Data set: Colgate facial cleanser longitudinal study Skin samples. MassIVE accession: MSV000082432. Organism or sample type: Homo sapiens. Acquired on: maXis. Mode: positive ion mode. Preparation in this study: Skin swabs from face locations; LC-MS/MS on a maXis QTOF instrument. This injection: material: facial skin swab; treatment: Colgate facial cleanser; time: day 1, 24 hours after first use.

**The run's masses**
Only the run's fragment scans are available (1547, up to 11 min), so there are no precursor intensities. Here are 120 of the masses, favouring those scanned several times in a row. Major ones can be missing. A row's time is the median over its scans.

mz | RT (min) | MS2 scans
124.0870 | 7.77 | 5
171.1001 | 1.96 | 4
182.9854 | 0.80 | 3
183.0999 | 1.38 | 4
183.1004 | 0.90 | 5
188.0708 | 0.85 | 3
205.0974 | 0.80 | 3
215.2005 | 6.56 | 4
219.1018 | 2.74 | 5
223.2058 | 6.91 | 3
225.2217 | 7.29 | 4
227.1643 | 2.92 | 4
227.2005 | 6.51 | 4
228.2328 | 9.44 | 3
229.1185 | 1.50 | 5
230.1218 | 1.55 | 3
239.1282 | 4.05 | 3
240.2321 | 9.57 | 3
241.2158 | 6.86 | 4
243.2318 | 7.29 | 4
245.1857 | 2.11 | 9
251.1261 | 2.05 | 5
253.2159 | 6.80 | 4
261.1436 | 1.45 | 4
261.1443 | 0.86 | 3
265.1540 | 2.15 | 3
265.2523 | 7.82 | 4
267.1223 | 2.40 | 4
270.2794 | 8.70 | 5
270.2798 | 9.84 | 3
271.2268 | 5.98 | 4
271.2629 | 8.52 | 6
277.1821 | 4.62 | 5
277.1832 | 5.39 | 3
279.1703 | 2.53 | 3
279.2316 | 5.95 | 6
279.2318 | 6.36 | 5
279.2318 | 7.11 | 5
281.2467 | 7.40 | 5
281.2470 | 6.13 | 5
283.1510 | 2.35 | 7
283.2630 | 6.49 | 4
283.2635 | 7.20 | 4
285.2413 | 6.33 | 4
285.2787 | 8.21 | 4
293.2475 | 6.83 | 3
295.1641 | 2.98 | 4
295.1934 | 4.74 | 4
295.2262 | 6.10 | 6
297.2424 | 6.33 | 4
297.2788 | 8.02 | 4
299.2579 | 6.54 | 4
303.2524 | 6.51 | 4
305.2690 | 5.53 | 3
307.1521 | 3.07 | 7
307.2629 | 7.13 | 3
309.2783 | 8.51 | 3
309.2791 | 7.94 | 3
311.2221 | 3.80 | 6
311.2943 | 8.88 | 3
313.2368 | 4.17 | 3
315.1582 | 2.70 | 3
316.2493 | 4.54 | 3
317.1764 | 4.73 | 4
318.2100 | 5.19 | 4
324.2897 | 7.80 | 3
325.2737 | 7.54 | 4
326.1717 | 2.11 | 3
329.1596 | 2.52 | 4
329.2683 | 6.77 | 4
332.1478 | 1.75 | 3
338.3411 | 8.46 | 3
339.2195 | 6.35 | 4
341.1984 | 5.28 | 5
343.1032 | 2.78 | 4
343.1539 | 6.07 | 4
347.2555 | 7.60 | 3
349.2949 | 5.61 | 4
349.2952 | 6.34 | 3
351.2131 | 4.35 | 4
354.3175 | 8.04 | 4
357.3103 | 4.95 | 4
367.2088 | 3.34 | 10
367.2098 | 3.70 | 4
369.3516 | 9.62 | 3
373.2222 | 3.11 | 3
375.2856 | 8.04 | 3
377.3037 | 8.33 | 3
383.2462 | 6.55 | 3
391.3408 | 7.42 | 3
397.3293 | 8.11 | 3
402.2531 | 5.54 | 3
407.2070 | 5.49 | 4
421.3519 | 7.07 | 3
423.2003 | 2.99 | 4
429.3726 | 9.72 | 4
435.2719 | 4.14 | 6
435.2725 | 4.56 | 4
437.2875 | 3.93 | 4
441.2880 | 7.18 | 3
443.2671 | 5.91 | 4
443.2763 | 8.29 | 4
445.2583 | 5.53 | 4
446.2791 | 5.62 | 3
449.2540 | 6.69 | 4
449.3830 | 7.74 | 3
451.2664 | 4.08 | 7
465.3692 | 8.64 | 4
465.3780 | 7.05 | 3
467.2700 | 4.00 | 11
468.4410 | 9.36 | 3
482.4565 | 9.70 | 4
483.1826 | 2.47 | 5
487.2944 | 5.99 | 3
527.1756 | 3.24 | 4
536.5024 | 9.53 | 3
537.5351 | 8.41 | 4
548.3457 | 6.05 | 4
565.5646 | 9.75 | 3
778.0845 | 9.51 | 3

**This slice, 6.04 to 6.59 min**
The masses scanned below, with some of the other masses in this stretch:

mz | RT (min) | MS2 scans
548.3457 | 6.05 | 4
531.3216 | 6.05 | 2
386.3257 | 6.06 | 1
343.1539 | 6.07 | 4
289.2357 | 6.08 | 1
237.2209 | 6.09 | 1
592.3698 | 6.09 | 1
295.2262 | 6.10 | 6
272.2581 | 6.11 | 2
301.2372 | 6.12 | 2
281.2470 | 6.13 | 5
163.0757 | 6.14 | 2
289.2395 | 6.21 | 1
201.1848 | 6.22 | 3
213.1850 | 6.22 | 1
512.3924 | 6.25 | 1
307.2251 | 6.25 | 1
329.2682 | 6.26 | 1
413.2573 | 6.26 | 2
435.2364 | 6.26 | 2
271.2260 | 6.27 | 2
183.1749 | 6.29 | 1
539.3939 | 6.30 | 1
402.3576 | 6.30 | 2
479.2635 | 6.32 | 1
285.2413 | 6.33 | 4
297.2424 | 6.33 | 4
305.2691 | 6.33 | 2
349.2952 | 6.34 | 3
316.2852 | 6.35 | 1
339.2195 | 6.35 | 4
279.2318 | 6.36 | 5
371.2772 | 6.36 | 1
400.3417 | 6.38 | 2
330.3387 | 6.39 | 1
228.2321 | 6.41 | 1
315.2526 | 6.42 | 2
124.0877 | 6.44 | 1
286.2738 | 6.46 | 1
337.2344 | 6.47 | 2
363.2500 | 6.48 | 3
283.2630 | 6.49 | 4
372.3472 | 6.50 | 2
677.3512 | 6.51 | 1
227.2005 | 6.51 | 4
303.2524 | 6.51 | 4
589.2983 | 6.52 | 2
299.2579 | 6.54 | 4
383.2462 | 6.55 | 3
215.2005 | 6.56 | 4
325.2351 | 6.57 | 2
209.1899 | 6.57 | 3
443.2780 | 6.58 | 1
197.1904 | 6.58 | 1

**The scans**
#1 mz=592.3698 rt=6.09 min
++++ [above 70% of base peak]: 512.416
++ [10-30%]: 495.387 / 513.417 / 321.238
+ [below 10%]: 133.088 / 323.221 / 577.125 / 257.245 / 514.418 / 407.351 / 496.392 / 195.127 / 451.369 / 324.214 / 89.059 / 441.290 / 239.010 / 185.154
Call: Tentative composition C26H58NO11S+.

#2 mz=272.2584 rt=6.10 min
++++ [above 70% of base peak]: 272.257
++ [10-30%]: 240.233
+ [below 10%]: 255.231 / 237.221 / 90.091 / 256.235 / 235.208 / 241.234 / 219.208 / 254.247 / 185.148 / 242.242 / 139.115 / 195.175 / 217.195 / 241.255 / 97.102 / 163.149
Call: C16H34NO2+; most likely C16H33NO2 as [M+H]+. No structure assigned. A better scan would help confirm this. Estimated probability 0.86.
Ranked candidates for C16H33NO2 [M+H]+: Myristoyl Ethanolamide, CCCCCCCCCCCCCC(=O)NCCO, p=28%; none of these, p=72%
Fragment ions: 272.257 C16H34NO2+ (precursor); 255.231 C16H31O2+ (loss of NH3); 254.247 C16H32NO+ (loss of H2O); 240.233 C15H30NO+ (loss of CH4O); 237.221 C16H29O+ (loss of H2O + NH3); 195.175 C13H23O+; 97.102 C7H13+; 90.091 C4H12NO+

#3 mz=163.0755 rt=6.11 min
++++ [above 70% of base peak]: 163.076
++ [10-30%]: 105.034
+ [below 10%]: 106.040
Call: The ion is C10H11O2+. May be an in-source fragment. Estimated probability 1.00.
Fragment ions: 163.076 C10H11O2+ (precursor); 105.034 C7H5O+ (loss of C3H6O)

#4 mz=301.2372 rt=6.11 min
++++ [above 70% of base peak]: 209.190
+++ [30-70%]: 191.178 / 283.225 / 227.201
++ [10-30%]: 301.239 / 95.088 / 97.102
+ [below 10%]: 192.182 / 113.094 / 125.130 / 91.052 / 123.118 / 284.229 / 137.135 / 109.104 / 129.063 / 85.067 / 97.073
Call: C17H33O4+; most likely C17H32O4 as [M+H]+. No structure assigned. Estimated probability 0.82. Likely class: Glycerolipids.
Fragment ions: 301.239 C17H33O4+ (precursor); 283.225 C17H31O3+ (loss of H2O); 227.201 C14H27O2+ (loss of C3H6O2); 209.190 C14H25O+ (loss of C3H8O3); 191.178 C14H23+; 123.118 C9H15+; 97.102 C7H13+

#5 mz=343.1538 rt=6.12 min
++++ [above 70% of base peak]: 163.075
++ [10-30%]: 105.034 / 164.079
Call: [M+H]+ of C20H22O5; best candidate, uncertain: Di(propylene glycol) dibenzoate, CC(COCC(C)OC(=O)c1ccccc1)OC(=O)c1ccccc1. Estimated probability 0.61. Likely class: Benzene and substituted derivatives.
Ranked candidates for C20H22O5 [M+H]+: Di(propylene glycol) dibenzoate, CC(COCC(C)OC(=O)c1ccccc1)OC(=O)c1ccccc1, p=61%; 2-(2-benzoyloxypropoxy)propyl benzoate, CC(COC(=O)c1ccccc1)OCC(C)OC(=O)c1ccccc1, p=11%; 3-(3-benzoyloxypropoxy)propyl benzoate, O=C(OCCCOCCCOC(=O)c1ccccc1)c1ccccc1, p=10%; 2-(1-benzoyloxypropan-2-yloxy)propyl benzoate, CC(COC(=O)c1ccccc1)OC(C)COC(=O)c1ccccc1, p=9%; none of these, p=9%
Fragment ions: 163.075 C10H11O2+; 105.034 C7H5O+

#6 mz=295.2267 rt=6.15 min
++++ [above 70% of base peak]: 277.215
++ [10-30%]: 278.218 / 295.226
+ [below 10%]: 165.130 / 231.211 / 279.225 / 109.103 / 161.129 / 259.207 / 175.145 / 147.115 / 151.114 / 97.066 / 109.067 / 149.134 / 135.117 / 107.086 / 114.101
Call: The ion is C18H31O3+. Estimated probability 1.00.
Fragment ions: 295.226 C18H31O3+ (precursor); 277.215 C18H29O2+ (loss of H2O); 259.207 C18H27O+ (loss of 2 H2O); 231.211 C17H27+ (loss of CH2O2 + H2O)

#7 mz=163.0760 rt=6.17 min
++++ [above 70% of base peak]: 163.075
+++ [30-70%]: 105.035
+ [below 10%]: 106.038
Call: The ion is C10H11O2+. May be an in-source fragment. Estimated probability 1.00.
Fragment ions: 163.075 C10H11O2+ (precursor); 105.035 C7H5O+ (loss of C3H6O)

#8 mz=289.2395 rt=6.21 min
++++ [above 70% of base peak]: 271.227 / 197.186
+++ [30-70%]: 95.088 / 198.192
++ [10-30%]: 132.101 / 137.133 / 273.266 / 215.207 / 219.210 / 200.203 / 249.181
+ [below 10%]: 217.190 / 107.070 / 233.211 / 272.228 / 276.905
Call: The ion is C16H33O4+. A better scan would help confirm this. Some main peaks are unassigned, so the spectrum may be mixed.

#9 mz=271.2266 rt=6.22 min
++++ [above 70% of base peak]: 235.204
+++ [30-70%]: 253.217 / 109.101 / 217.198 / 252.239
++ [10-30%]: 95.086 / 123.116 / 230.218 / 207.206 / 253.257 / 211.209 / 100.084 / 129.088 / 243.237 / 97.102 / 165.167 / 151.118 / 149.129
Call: The ion is C16H31O3+.

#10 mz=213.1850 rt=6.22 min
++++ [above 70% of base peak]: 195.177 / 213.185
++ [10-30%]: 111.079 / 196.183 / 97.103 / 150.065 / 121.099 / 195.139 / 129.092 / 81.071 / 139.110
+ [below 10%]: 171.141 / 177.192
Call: The ion is C13H25O2+.

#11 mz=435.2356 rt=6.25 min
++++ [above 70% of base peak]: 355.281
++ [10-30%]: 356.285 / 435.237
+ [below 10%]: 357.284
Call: C19H40NaO7S+; most likely C19H40O7S as [M+Na]+. No structure assigned. Estimated probability 0.89. Likely class: Organic sulfuric acids and derivatives.
Ranked candidates for C19H40O7S [M+Na]+: 2-[2-(2-tridecoxyethoxy)ethoxy]ethyl hydrogen sulfate, CCCCCCCCCCCCCOCCOCCOCCOS(=O)(=O)O, p=40%; none of these, p=60%
Fragment ions: 435.237 C19H40NaO7S+ (precursor); 355.281 C19H40NaO4+ (loss of SO3)

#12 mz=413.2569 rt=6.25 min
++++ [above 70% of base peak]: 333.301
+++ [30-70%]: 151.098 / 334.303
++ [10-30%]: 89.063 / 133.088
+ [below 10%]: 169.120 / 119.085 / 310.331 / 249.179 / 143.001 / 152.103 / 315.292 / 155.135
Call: Elutes with scan 11, and the two masses fit one molecule, C19H40O7S, as [M+Na]+ there and [M+H]+ here. The ion is then C19H41O7S+.
Ranked candidates for C19H40O7S [M+H]+: 2-[2-(2-tridecoxyethoxy)ethoxy]ethyl hydrogen sulfate, CCCCCCCCCCCCCOCCOCCOCCOS(=O)(=O)O, p=27%; none of these, p=73%
Fragment ions: 333.301 C19H41O4+ (loss of SO3); 151.098 C6H15O4+

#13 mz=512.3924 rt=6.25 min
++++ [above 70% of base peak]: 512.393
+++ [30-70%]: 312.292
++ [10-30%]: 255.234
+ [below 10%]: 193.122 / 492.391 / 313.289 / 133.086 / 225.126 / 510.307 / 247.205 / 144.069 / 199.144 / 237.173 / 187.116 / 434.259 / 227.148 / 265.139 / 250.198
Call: Tentative composition C29H54NO6+. Estimated probability 0.58.
Fragment ions: 512.393 C29H54NO6+ (precursor); 312.292 C19H38NO2+; 255.234 C16H31O2+; 247.205 C17H27O+; 225.126 C16H17O+; 193.122 C12H17O2+

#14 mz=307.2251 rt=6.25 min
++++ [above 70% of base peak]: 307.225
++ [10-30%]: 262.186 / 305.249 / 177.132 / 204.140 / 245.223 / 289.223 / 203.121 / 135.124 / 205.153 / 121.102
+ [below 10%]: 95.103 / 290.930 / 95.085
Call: Tentative composition C19H31O3+. A better scan would help confirm this. Some main peaks are unassigned, so the spectrum may be mixed.

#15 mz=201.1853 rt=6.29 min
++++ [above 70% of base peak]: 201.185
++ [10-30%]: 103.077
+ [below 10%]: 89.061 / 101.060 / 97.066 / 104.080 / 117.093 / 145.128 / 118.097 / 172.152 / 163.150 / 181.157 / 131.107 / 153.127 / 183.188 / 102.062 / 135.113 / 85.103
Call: The ion is C12H25O2+. A better scan would help confirm this.

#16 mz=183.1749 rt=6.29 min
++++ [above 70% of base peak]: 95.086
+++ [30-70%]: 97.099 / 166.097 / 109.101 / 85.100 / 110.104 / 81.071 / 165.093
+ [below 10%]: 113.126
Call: C12H23O+; most likely C12H24O2 as [M+H-H2O]+. No structure assigned. A better scan would help confirm this. Estimated probability 0.76.
Ranked candidates for C12H24O2 [M+H-H2O]+: Dodecanoic acid, CCCCCCCCCCCC(=O)O, p=21%; none of these, p=79%
Fragment ions: 109.101 C8H13+ (loss of C4H10O); 95.086 C7H11+ (loss of C5H12O); 85.100 C6H13+ (loss of C6H10O); 81.071 C6H9+

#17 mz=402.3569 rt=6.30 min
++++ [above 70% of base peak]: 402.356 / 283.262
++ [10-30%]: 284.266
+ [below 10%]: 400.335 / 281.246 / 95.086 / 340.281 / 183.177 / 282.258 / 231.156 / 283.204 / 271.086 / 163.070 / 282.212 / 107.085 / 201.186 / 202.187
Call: [M]+ of C23H48NO4; a weak lead is 2-hexadecanoyloxyethyl-bis(2-hydroxyethyl)-methylazanium, CCCCCCCCCCCCCCCC(=O)OCC[N+](C)(CCO)CCO or something close to it. A better scan would help confirm this. Estimated probability 0.64.
Fragment ions: 402.356 C23H48NO4+ (precursor); 283.262 C18H35O2+; 95.086 C7H11+

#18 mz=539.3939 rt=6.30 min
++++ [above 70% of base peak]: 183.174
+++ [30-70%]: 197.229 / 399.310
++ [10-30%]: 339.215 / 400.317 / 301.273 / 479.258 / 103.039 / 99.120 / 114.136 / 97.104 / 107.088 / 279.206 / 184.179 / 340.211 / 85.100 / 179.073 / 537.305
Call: Tentative composition C31H55O7+. Estimated probability 0.58.
Fragment ions: 399.310 C23H43O5+; 339.215 C19H31O5+; 301.273 C18H37O3+; 183.174 C12H23O+; 103.039 C4H7O3+

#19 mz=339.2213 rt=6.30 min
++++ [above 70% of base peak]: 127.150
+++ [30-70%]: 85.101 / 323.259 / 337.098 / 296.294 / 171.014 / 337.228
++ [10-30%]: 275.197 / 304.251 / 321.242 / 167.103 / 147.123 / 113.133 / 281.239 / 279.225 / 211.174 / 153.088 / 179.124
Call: Tentative composition C16H35O5S+. A better scan would help confirm this. Some main peaks are unassigned, so the spectrum may be mixed.

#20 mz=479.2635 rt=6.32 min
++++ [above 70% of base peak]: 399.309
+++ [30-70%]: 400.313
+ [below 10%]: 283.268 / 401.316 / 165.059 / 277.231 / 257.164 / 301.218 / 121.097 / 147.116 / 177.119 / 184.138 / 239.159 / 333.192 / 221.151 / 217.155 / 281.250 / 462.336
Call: Likely CCCCCCCCCCCCCOCCOCCOCCOCCOS(=O)(=O)O or a close isomer (C21H44O8S, [M+Na]+). Estimated probability 0.74.
Fragment ions: 399.309 C21H44NaO5+ (loss of SO3)

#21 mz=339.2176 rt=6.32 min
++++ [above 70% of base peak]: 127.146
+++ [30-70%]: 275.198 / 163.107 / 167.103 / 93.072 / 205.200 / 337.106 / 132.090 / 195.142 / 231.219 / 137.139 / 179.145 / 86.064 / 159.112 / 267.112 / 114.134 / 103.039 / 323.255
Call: Tentative composition C16H35O5S+. A better scan would help confirm this. Some main peaks are unassigned, so the spectrum may be mixed.

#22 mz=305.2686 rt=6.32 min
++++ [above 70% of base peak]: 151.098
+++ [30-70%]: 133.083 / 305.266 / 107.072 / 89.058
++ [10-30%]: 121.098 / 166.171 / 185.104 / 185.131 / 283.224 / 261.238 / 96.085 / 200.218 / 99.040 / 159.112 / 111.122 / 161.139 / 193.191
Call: Tentative composition C17H37O4+. May be an in-source fragment. Some main peaks are unassigned, so the spectrum may be mixed.

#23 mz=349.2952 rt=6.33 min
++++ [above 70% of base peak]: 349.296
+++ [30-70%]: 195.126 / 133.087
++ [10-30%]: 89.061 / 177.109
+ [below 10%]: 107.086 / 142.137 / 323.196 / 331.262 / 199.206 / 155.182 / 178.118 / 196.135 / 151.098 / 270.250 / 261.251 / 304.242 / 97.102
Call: The ion is C19H41O5+. A better scan would help confirm this.

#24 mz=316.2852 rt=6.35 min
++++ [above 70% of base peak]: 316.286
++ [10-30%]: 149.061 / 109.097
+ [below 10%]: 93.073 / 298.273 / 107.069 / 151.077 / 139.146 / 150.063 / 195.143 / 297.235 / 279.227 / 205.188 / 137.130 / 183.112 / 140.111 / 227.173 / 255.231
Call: The ion is C18H38NO3+. A better scan would help confirm this.

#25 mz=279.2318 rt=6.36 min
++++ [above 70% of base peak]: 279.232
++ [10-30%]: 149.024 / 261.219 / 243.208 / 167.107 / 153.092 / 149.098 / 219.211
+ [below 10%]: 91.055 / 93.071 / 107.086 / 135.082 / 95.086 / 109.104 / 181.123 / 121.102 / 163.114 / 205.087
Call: The ion is C18H31O2+. Estimated probability 0.99.
Fragment ions: 279.232 C18H31O2+ (precursor); 261.219 C18H29O+ (loss of H2O); 243.208 C18H27+ (loss of 2 H2O); 219.211 C16H27+ (loss of C2H4O2); 181.123 C11H17O2+ (loss of C7H14); 167.107 C10H15O2+; 153.092 C9H13O2+; 121.102 C9H13+; 107.086 C8H11+; 95.086 C7H11+; 93.071 C7H9+; 91.055 C7H7+

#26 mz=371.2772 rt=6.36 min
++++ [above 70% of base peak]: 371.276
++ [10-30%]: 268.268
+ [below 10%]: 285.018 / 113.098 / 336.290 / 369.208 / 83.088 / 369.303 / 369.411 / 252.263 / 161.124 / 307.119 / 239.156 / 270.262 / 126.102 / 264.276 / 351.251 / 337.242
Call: The ion is C19H40NaO5+. Another ion of the same compound would help confirm this.

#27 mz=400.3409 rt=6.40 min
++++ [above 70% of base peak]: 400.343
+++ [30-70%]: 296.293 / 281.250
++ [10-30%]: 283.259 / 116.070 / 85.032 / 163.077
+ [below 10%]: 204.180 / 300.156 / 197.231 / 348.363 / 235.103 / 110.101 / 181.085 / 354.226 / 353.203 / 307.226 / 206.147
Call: The ion is C23H46NO4+.

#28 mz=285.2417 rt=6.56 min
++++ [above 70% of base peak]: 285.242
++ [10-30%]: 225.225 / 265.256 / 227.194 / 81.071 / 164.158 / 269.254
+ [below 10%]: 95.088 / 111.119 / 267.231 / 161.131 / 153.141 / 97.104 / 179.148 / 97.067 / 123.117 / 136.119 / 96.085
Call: Tentative composition C17H33O3+.

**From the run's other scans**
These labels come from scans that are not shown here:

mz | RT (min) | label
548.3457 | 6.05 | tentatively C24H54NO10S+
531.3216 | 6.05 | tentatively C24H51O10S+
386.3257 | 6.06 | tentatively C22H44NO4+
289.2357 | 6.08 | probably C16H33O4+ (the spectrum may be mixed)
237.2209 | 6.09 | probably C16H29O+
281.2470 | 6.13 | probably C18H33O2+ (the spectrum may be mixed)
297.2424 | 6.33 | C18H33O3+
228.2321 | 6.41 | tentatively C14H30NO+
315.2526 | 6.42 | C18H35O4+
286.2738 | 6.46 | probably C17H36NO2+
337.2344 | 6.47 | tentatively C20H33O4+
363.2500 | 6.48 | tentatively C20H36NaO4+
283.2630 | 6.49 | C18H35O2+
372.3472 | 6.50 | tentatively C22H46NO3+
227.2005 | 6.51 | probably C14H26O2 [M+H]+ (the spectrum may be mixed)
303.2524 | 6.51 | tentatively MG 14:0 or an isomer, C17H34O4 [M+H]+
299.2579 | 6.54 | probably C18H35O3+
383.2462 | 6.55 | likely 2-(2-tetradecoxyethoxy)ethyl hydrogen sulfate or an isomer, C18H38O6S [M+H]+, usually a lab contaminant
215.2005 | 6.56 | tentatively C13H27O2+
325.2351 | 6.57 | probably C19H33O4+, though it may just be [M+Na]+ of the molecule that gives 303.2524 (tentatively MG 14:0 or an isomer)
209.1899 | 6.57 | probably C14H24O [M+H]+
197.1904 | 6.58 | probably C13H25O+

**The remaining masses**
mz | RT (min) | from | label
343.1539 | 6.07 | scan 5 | tentatively Di(propylene glycol) dibenzoate, C20H22O5 [M+H]+, usually a lab contaminant
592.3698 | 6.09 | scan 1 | tentatively C26H58NO11S+
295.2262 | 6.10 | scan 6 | C18H31O3+
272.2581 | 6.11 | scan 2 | probably C16H33NO2 [M+H]+
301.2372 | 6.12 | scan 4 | probably C17H32O4 [M+H]+
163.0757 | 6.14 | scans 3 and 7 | C10H11O2+
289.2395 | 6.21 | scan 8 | probably C16H33O4+ (the spectrum may be mixed)
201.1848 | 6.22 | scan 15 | probably C12H25O2+
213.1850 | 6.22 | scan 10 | probably C13H25O2+
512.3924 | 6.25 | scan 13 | tentatively C29H54NO6+
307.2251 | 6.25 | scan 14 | tentatively C19H31O3+ (the spectrum may be mixed)
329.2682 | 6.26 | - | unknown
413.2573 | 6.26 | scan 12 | probably C19H40O7S [M+H]+
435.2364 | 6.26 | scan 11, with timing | probably [M+Na]+ of the molecule that gives 413.2573 (C19H40O7S)
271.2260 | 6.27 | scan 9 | probably C16H31O3+
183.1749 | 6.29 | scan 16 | probably C12H24O2 [M+H-H2O]+
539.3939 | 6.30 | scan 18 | tentatively C31H55O7+
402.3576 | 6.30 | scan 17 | tentatively 2-hexadecanoyloxyethyl-bis(2-hydroxyethyl)-methylazanium or an isomer, C23H48NO4 [M]+, usually a lab contaminant
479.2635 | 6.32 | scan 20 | likely CCCCCCCCCCCCCOCCOCCOCCOCCOS(=O)(=O)O or an isomer, C21H44O8S [M+Na]+, usually a lab contaminant
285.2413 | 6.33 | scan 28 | tentatively C17H33O3+
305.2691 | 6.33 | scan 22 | tentatively C17H37O4+ (the spectrum may be mixed)
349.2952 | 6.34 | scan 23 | probably C19H41O5+
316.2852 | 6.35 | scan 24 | probably C18H38NO3+
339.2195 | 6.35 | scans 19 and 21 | tentatively C16H35O5S+ (the spectrum may be mixed)
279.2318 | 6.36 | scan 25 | C18H31O2+
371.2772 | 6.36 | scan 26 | probably C19H40NaO5+
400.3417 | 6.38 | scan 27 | probably C23H46NO4+
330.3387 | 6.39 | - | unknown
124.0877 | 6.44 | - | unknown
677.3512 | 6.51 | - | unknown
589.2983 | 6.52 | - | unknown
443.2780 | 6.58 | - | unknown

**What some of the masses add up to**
- At 6.26 min, 2 masses probably come from one molecule, C19H40O7S: 413.2573 [M+H]+ and 435.2364 [M+Na]+.